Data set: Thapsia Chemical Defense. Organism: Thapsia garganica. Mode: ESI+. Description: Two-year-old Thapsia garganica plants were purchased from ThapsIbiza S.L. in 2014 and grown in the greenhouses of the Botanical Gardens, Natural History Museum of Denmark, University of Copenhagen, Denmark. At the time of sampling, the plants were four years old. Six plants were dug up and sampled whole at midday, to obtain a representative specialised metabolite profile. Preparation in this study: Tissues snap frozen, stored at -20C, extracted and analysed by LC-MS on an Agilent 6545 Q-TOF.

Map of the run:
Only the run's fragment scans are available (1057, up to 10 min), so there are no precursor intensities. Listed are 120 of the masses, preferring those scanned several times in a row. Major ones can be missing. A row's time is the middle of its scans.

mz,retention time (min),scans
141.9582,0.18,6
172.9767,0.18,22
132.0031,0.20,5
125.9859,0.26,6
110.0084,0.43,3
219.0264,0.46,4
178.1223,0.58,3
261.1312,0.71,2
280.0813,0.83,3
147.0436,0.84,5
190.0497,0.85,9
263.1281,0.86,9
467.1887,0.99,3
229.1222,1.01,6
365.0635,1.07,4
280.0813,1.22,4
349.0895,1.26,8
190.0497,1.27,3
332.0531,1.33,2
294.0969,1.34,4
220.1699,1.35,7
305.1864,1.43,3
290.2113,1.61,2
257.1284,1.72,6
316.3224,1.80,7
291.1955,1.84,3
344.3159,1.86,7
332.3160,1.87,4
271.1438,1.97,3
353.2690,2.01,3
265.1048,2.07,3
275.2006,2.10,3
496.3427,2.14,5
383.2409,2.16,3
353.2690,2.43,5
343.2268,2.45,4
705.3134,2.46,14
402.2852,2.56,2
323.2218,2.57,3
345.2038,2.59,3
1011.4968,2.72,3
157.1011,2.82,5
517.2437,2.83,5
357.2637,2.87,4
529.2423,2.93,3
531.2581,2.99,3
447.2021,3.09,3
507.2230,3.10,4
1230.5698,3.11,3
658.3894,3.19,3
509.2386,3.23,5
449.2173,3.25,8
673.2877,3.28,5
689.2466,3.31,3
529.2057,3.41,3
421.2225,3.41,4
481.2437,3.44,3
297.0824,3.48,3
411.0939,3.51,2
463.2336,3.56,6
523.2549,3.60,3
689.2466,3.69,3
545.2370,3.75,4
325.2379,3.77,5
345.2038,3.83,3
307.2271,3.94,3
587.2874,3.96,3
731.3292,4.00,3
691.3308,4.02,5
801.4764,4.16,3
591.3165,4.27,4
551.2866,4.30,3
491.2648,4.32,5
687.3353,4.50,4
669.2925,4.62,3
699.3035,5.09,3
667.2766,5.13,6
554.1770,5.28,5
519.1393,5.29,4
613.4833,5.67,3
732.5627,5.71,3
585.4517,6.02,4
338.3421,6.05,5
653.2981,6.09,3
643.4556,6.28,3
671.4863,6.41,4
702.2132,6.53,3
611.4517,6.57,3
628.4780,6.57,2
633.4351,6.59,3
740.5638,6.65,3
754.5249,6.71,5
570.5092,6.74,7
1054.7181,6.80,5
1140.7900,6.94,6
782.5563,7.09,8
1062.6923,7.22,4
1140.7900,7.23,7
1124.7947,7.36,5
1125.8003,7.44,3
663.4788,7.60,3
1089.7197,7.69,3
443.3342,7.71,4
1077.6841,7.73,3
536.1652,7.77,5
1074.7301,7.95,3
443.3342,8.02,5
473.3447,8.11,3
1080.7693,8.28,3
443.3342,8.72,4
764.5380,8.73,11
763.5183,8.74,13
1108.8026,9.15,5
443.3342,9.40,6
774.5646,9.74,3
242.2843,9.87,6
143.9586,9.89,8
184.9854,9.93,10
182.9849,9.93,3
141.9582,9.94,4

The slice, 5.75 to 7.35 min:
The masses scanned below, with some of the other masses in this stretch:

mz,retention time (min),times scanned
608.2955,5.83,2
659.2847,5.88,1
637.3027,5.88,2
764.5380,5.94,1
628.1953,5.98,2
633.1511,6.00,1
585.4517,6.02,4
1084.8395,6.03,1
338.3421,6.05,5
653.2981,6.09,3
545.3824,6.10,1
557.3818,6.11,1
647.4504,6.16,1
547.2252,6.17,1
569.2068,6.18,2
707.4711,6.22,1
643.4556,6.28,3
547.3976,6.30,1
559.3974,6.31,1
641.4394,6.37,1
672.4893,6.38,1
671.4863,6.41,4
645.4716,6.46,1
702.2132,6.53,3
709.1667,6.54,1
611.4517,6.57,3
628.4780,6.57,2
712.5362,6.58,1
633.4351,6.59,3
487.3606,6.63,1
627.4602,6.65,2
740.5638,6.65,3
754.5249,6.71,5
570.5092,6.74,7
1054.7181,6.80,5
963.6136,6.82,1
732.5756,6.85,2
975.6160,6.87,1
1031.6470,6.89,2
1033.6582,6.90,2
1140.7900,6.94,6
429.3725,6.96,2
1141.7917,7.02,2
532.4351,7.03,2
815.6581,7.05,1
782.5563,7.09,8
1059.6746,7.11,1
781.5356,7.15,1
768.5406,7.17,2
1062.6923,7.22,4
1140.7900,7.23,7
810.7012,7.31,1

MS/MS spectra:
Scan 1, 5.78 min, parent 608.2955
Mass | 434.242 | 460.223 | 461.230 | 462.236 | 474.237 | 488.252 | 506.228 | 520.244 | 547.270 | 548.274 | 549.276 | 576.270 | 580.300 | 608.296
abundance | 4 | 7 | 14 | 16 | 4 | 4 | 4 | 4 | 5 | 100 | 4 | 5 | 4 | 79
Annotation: Ion formula probably C36H39N4O5+. The selected precursor is its M+1 isotope peak. Estimated probability 0.63.

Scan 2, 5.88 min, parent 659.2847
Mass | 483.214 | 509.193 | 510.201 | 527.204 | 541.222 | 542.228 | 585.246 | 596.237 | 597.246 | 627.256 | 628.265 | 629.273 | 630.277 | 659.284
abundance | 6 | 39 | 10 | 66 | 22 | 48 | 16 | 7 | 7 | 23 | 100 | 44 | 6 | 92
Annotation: Ion C37H40N4NaO6+, likely [M+Na]+ of C37H40N4O6; structure open. Estimated probability 0.71. Class: Tetrapyrroles and derivatives.
Ranked candidates for C37H40N4O6 [M+Na]+:
C=CC1=C(C)C2=CC3=NC(=C(CC(=O)OC)C4=NC(=CC5=NC(=CC1=N2)C(C)=C5CC)C(C)=C4C(=O)OC)C(CCC(=O)OC)C3C (0.19)
C=Cc1c2[nH]c(c1C)C=C1NC(=C3c4[nH]c(c(C)c4C(=O)C3C(=O)OC)C=c3[nH]c(c(C=O)c3CC)=C2)C(CCC(=O)OCC)C1C (0.19)
other (0.62)
Peak assignments:
659.284 C37H40N4NaO6+ precursor
629.273 C36H38N4NaO5+
628.265 C36H37N4NaO5+•
627.256 C36H36N4NaO5+

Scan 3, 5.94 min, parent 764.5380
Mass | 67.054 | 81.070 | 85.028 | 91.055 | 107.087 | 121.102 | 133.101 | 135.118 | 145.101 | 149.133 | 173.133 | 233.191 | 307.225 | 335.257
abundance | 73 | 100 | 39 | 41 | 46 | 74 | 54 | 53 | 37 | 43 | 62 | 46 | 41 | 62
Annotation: Low-mass fragments fit 149.133 C11H17+, 145.101 C11H13+, 133.101 C10H13+, 121.102 C9H13+, 91.055 C7H7+, 85.028 C4H5O2+, 81.070 C6H9+, 67.054 C5H7+. Commonly read as 91.055 (benzyl or tropylium), though other structures fit. No confident formula. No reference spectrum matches.

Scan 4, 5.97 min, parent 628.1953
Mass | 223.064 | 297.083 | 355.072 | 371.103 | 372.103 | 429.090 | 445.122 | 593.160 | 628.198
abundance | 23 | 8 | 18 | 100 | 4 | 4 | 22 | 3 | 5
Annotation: Reads as siloxane background ion. Estimated probability 0.95.

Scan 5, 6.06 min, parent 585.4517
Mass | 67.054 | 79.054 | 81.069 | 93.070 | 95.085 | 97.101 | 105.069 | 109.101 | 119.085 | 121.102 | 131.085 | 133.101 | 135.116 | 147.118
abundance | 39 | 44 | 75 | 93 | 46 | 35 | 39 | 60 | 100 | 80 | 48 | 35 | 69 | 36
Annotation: Ion formula probably C37H61O5+. This scan alone may not settle the call. Estimated probability 0.85.
Peak assignments:
135.116 C10H15+
133.101 C10H13+
131.085 C10H11+
121.102 C9H13+
119.085 C9H11+
109.101 C8H13+
105.069 C8H9+
97.101 C7H13+
95.085 C7H11+
93.070 C7H9+
81.069 C6H9+
79.054 C6H7+
67.054 C5H7+

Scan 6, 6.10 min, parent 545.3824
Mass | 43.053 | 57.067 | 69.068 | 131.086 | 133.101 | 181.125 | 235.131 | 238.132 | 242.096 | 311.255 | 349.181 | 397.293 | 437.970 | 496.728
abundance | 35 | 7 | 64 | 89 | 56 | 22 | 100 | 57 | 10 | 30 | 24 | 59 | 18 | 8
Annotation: Ion formula probably C33H53O6+. Estimated probability 0.61.
Peak assignments:
397.293 C23H41O5+
311.255 C19H35O3+
235.131 C14H19O3+
133.101 C10H13+
131.086 C10H11+
43.053 C3H7+

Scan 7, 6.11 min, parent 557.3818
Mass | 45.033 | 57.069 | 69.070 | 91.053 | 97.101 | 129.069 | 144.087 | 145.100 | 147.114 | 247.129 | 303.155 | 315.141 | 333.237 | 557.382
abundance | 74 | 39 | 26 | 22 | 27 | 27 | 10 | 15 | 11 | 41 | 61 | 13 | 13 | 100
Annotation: Low-mass fragments fit 145.100 C11H13+, 97.101 C7H13+, 91.053 C7H7+, 69.070 C5H9+, 57.069 C4H9+, 45.033 C2H5O+. Commonly read as 91.053 (benzyl or tropylium), though other structures fit. Tentative formulas, best first: C32H54NaO6+ 0.14. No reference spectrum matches.

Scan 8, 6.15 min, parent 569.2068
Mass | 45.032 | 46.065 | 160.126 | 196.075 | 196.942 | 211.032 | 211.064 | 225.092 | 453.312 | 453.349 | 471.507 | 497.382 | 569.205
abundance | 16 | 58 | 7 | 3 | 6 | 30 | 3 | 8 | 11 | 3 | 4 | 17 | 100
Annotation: [M+H]+ of C30H33ClN2O7; best candidate, uncertain: CCC(=O)c1ccc(Cl)cc1-c1cc(=O)n(C(CCOC(C)(C)C)C(=O)Nc2ccc(C(=O)O)cc2)cc1OC. This scan alone may not settle the call. Estimated probability 0.64.
Ranked candidates for C30H33ClN2O7 [M+H]+:
CCC(=O)c1ccc(Cl)cc1-c1cc(=O)n(C(CCOC(C)(C)C)C(=O)Nc2ccc(C(=O)O)cc2)cc1OC (0.64)
other (0.36)
Peak assignments:
569.205 C30H34ClN2O7+ precursor
225.092 C12H16ClNO+•
196.075 C13H10NO+
46.065 C2H8N+
45.032 C2H5O+

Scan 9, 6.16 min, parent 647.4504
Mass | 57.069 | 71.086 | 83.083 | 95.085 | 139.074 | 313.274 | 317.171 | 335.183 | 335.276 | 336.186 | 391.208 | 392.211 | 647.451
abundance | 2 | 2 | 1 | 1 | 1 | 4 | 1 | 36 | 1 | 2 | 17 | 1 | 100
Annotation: Ion C36H64NaO8+, likely [M+Na]+ of C36H64O8; structure open. Estimated probability 0.77.
Peak assignments:
647.451 C36H64NaO8+ precursor
391.208 C20H32NaO6+
313.274 C19H37O3+
71.086 C5H11+
57.069 C4H9+

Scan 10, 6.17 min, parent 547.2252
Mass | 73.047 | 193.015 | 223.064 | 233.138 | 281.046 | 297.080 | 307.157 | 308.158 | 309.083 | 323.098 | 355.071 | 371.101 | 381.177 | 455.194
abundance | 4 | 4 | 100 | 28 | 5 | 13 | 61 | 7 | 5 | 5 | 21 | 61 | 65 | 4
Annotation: Tentative formulas, best first: C31H35N2O5S+ 0.14. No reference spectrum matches.

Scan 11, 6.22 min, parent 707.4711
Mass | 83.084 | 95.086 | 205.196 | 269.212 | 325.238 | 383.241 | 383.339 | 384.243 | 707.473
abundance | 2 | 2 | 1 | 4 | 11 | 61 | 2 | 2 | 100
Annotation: Ion formula probably C38H68NaO10+. Another ion of the same compound would help confirm this. Estimated probability 0.73.
Peak assignments:
707.473 C38H68NaO10+ precursor
325.238 C19H33O4+
269.212 C16H29O3+

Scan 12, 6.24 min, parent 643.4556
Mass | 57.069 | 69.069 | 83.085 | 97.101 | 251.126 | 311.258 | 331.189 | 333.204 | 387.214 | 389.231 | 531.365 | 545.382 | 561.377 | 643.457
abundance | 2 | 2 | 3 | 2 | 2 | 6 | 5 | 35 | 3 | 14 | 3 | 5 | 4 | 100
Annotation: Tentative formulas, best first: C39H63O7+ 0.62. The first would be C39H62O7 as [M+H]+. Under C39H63O7+: peaks explained: 561.377 C33H53O7+, 545.382 C33H53O6+, 531.365 C32H51O6+, 389.231 C23H33O5+, 387.214 C23H31O5+, 333.204 C20H29O4+, 331.189 C20H27O4+, 311.258 C19H35O3+, 251.126 C14H19O4+, 97.101 C7H13+, 83.085 C6H11+, 69.069 C5H9+, 57.069 C4H9+. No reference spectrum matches.

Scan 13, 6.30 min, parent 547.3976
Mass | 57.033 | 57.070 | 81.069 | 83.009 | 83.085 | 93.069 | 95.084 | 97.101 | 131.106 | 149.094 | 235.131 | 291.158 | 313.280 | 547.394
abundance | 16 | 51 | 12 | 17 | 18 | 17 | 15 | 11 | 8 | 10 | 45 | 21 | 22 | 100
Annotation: Low-mass fragments fit 97.101 C7H13+, 93.069 C7H9+, 83.085 C6H11+, 57.070 C4H9+, 57.033 C3H5O+. No confident formula. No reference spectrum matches.

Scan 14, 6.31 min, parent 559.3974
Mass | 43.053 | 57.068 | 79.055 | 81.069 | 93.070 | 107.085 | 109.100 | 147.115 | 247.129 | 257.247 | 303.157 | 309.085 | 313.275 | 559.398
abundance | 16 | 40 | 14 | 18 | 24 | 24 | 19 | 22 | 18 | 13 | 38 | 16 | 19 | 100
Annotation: Ion formula probably C34H55O6+. This scan alone may not settle the call. Estimated probability 0.77.
Peak assignments:
559.398 C34H55O6+ precursor
313.275 C19H37O3+
303.157 C18H23O4+
257.247 C16H33O2+
147.115 C11H15+
109.100 C8H13+
107.085 C8H11+
93.070 C7H9+
81.069 C6H9+
79.055 C6H7+

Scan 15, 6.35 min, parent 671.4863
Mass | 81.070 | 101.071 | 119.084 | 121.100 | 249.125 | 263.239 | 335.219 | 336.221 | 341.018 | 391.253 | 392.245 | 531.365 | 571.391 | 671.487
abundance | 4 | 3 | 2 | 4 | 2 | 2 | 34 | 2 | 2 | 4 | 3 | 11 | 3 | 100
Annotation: Ion formula probably C39H68NaO7+. This scan alone may not settle the call. Estimated probability 0.71.
Ranked candidates for C39H68O7 [M+Na]+:
Uvaricin, CCCCCCCCCCC(OC(C)=O)C1CCC(C2CCC(C(O)CCCCCCCCCCCCC3=CC(C)OC3=O)O2)O1 (0.16)
CCCCCCCCCCCCC(OC(C)=O)C1CCC(C(CCCCCCCCCCCCC2=CC(C)OC2=O)OC(C)=O)O1 (0.03)
CCCCCCCCCCC(OC(C)=O)C1CCC(C2CCC(C(O)CCCCCCCCCCCCC3C=C(C)OC3=O)O2)O1 (0.03)
other (0.78)
Peak assignments:
671.487 C39H68NaO7+ precursor
571.391 C33H56NaO6+
121.100 C9H13+
81.070 C6H9+

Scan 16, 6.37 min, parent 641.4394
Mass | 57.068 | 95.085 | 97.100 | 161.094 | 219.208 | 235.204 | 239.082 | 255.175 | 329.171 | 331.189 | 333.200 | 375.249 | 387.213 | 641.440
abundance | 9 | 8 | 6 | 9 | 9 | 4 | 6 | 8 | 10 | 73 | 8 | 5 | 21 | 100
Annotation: Low-mass fragments fit 97.100 C7H13+, 95.085 C7H11+. Tentative formulas, best first: C37H62NaO7+ 0.15. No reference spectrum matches.

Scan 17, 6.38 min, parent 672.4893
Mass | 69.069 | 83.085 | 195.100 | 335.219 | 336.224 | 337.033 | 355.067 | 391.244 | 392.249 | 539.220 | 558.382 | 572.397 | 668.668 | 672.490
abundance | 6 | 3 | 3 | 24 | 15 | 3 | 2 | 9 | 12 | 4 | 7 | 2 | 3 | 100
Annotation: Low-mass fragments fit 83.085 C6H11+, 69.069 C5H9+. No confident formula. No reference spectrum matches.

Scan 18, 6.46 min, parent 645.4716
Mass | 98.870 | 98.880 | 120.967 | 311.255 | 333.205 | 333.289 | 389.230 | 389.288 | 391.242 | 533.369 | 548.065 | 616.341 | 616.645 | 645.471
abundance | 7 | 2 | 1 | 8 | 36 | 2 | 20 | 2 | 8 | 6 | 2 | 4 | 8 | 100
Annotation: Ion formula probably C39H65O7+. This scan alone may not settle the call. Estimated probability 0.80.
Peak assignments:
645.471 C39H65O7+ precursor
389.288 C21H41O6+
389.230 C23H33O5+
333.205 C20H29O4+
311.255 C19H35O3+

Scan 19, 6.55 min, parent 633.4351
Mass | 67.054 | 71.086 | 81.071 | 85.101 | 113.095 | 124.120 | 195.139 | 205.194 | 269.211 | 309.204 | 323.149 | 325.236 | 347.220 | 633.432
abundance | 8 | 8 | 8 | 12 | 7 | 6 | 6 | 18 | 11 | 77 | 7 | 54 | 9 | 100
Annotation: Ion formula probably C35H62NaO8+. Another ion of the same compound would help confirm this. Estimated probability 0.57.
Peak assignments:
633.432 C35H62NaO8+ precursor
323.149 C17H23O6+
269.211 C16H29O3+
205.194 C15H25+
113.095 C7H13O+
85.101 C6H13+
71.086 C5H11+
67.054 C5H7+

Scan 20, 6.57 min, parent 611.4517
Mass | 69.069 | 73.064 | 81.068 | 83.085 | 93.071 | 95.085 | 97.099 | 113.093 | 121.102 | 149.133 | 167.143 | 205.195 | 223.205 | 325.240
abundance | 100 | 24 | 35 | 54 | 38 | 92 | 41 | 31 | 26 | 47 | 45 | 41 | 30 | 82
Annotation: Ion formula probably C35H63O8+. Estimated probability 0.59.
Ranked candidates for C35H62O8 [M+H]+:
CCCCCCCCCCC(O)C1CCC(C(O)CCC(O)C2CCC(CCCCCC(O)CC3=CC(C)OC3=O)O2)O1 (0.10)
montacin, CCCCCCCC(O)C1CCC(C(O)CCCCCCCCCCC(O)CC(=O)CCC(O)CC2=CC(C)OC2=O)O1 (0.08)
Annonisin, CCCCCCCCCCC(O)C1CCC(C2CCC(C(O)CCCCC(O)CCCC(O)CC3=CC(C)OC3=O)O2)O1 (0.05)
other (0.77)
Peak assignments:
223.205 C15H27O+
205.195 C15H25+
167.143 C11H19O+
149.133 C11H17+
121.102 C9H13+
95.085 C7H11+
83.085 C6H11+
73.064 C4H9O+
69.069 C5H9+

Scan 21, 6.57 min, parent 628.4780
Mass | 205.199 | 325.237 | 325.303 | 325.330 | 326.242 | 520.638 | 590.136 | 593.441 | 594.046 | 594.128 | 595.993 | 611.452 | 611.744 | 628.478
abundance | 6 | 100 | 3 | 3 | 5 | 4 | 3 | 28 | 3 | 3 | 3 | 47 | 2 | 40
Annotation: Ion formula probably C35H66NO8+. Estimated probability 0.66.
Peak assignments:
628.478 C35H66NO8+ precursor
611.452 C35H63O8+
593.441 C35H61O7+
325.237 C19H33O4+

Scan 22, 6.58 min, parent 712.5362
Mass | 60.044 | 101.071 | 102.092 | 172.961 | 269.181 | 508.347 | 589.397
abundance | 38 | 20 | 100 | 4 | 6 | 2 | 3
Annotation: Low-mass fragments fit 102.092 C5H12NO+, 101.071 C4H9N2O+, 60.044 C2H6NO+. No confident formula. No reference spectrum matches.

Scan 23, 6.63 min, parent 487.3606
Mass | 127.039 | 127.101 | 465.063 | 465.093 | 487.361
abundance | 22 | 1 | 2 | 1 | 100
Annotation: Ion formula probably C25H52NaO7+. This scan alone may not settle the call. Estimated probability 0.70.
Ranked candidates for C25H52O7 [M+Na]+:
CCCCCCCCCCCCCOCCOCCOCCOCCOCCOCCO (0.27)
other (0.73)
Peak assignments:
487.361 C25H52NaO7+ precursor
127.039 C6H7O3+

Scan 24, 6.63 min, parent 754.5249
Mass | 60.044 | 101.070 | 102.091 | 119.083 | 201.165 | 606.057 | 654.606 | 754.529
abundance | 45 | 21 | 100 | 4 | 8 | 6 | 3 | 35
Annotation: Low-mass fragments fit 101.070 C4H9N2O+, 60.044 C2H6NO+. No confident formula. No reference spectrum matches.

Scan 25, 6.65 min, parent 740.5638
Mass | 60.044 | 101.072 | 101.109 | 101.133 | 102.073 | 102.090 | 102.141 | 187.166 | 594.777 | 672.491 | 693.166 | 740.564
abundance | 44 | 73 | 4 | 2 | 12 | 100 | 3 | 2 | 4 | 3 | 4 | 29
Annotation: Low-mass fragments fit 101.072 C4H9N2O+, 60.044 C2H6NO+. No confident formula. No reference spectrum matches.

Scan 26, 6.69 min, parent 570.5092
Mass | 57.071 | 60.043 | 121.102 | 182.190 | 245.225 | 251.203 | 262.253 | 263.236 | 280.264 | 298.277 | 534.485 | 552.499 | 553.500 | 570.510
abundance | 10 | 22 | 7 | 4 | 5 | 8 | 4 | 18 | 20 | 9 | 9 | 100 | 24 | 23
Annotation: Tentatively the lipid Cer 34:1;O4 (C34H67NO5, [M+H]+). Estimated probability 0.62.
Peak assignments:
570.510 C34H68NO5+ precursor
552.499 C34H66NO4+
534.485 C34H64NO3+
280.264 C18H34NO+
263.236 C18H31O+
262.253 C18H32N+
245.225 C18H29+
182.190 C12H24N+
121.102 C9H13+
60.043 C2H6NO+
57.071 C4H9+

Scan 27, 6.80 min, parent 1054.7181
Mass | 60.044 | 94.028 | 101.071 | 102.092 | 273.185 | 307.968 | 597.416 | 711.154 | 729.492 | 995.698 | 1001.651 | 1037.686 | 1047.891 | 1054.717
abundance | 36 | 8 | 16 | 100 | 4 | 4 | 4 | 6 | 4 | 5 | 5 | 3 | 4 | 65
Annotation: Low-mass fragments fit 102.092 C5H12NO+, 101.071 C4H9N2O+, 60.044 C2H6NO+. No confident formula. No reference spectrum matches.

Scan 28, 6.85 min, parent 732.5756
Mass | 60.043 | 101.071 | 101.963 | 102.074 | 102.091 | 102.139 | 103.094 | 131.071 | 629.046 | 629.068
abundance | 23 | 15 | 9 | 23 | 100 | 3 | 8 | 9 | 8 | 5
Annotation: Low-mass fragments fit 101.071 C4H9N2O+, 60.043 C2H6NO+. No confident formula. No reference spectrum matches.

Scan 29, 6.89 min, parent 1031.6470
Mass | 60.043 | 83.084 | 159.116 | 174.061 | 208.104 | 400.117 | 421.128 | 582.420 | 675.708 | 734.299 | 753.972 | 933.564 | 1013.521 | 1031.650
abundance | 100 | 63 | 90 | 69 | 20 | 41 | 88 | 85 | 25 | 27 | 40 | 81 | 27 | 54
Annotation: Low-mass fragments fit 60.043 C2H6NO+. No confident formula. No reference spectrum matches.

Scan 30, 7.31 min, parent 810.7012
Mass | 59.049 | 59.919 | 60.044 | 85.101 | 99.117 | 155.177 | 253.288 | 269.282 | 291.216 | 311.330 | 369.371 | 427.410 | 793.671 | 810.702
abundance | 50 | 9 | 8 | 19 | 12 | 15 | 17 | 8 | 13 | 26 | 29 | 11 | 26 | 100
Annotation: Precursor loses NH3 to 793.671. Low-mass fragments fit 99.117 C7H15+, 85.101 C6H13+, 60.044 C2H6NO+, 59.049 C3H7O+. No confident formula. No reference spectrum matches.

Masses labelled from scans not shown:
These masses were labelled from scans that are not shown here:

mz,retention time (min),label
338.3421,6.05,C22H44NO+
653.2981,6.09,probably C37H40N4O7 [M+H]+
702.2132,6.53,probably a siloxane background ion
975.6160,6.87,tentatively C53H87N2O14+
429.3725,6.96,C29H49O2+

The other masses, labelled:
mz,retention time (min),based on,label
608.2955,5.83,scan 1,perhaps an isotope peak of C36H39N4O5+
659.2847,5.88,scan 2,probably C37H40N4O6 [M+Na]+
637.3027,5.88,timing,probably [M+H]+ of the molecule that gives 659.2847 (C37H40N4O6)
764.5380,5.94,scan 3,unknown
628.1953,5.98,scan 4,probably a siloxane background ion
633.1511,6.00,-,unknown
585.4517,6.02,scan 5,tentatively C37H61O5+
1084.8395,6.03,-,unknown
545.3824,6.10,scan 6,tentatively C33H53O6+
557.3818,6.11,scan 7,unknown
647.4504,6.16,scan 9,probably C36H64O8 [M+Na]+
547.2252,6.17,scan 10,unknown
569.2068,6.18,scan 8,"tentatively CCC(=O)c1ccc(Cl)cc1-c1cc(=O)n(C(CCOC(C)(C)C)C(=O)Nc2ccc(C(=O)O)cc2)cc1OC, C30H33ClN2O7 [M+H]+"
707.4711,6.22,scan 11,tentatively C38H68NaO10+
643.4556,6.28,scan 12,unknown
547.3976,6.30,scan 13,unknown
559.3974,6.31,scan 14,tentatively C34H55O6+
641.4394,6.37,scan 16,unknown
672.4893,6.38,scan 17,unknown
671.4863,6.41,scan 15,tentatively C39H68NaO7+
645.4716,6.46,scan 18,tentatively C39H65O7+
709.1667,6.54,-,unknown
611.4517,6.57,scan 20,tentatively C35H63O8+
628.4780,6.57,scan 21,tentatively C35H66NO8+
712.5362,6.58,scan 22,unknown
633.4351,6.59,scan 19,tentatively C35H62NaO8+
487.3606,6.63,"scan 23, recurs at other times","tentatively C25H52NaO7+ (perhaps background, or a peak's tail)"
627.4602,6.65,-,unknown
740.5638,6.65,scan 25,unknown
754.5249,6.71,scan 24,unknown
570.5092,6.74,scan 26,"tentatively Cer 34:1;O4, C34H67NO5 [M+H]+"
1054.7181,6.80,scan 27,unknown
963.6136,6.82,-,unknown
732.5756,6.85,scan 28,unknown
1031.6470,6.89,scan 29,unknown
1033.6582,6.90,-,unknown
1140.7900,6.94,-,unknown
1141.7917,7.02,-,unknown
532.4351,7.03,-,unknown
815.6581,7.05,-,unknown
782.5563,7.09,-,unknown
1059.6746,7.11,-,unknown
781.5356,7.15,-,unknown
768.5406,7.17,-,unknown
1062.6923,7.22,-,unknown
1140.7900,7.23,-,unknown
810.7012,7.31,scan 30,unknown

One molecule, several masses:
- At 5.88 min, 2 masses probably come from one molecule, C37H40N4O6: 659.2847 [M+Na]+ and 637.3027 [M+H]+.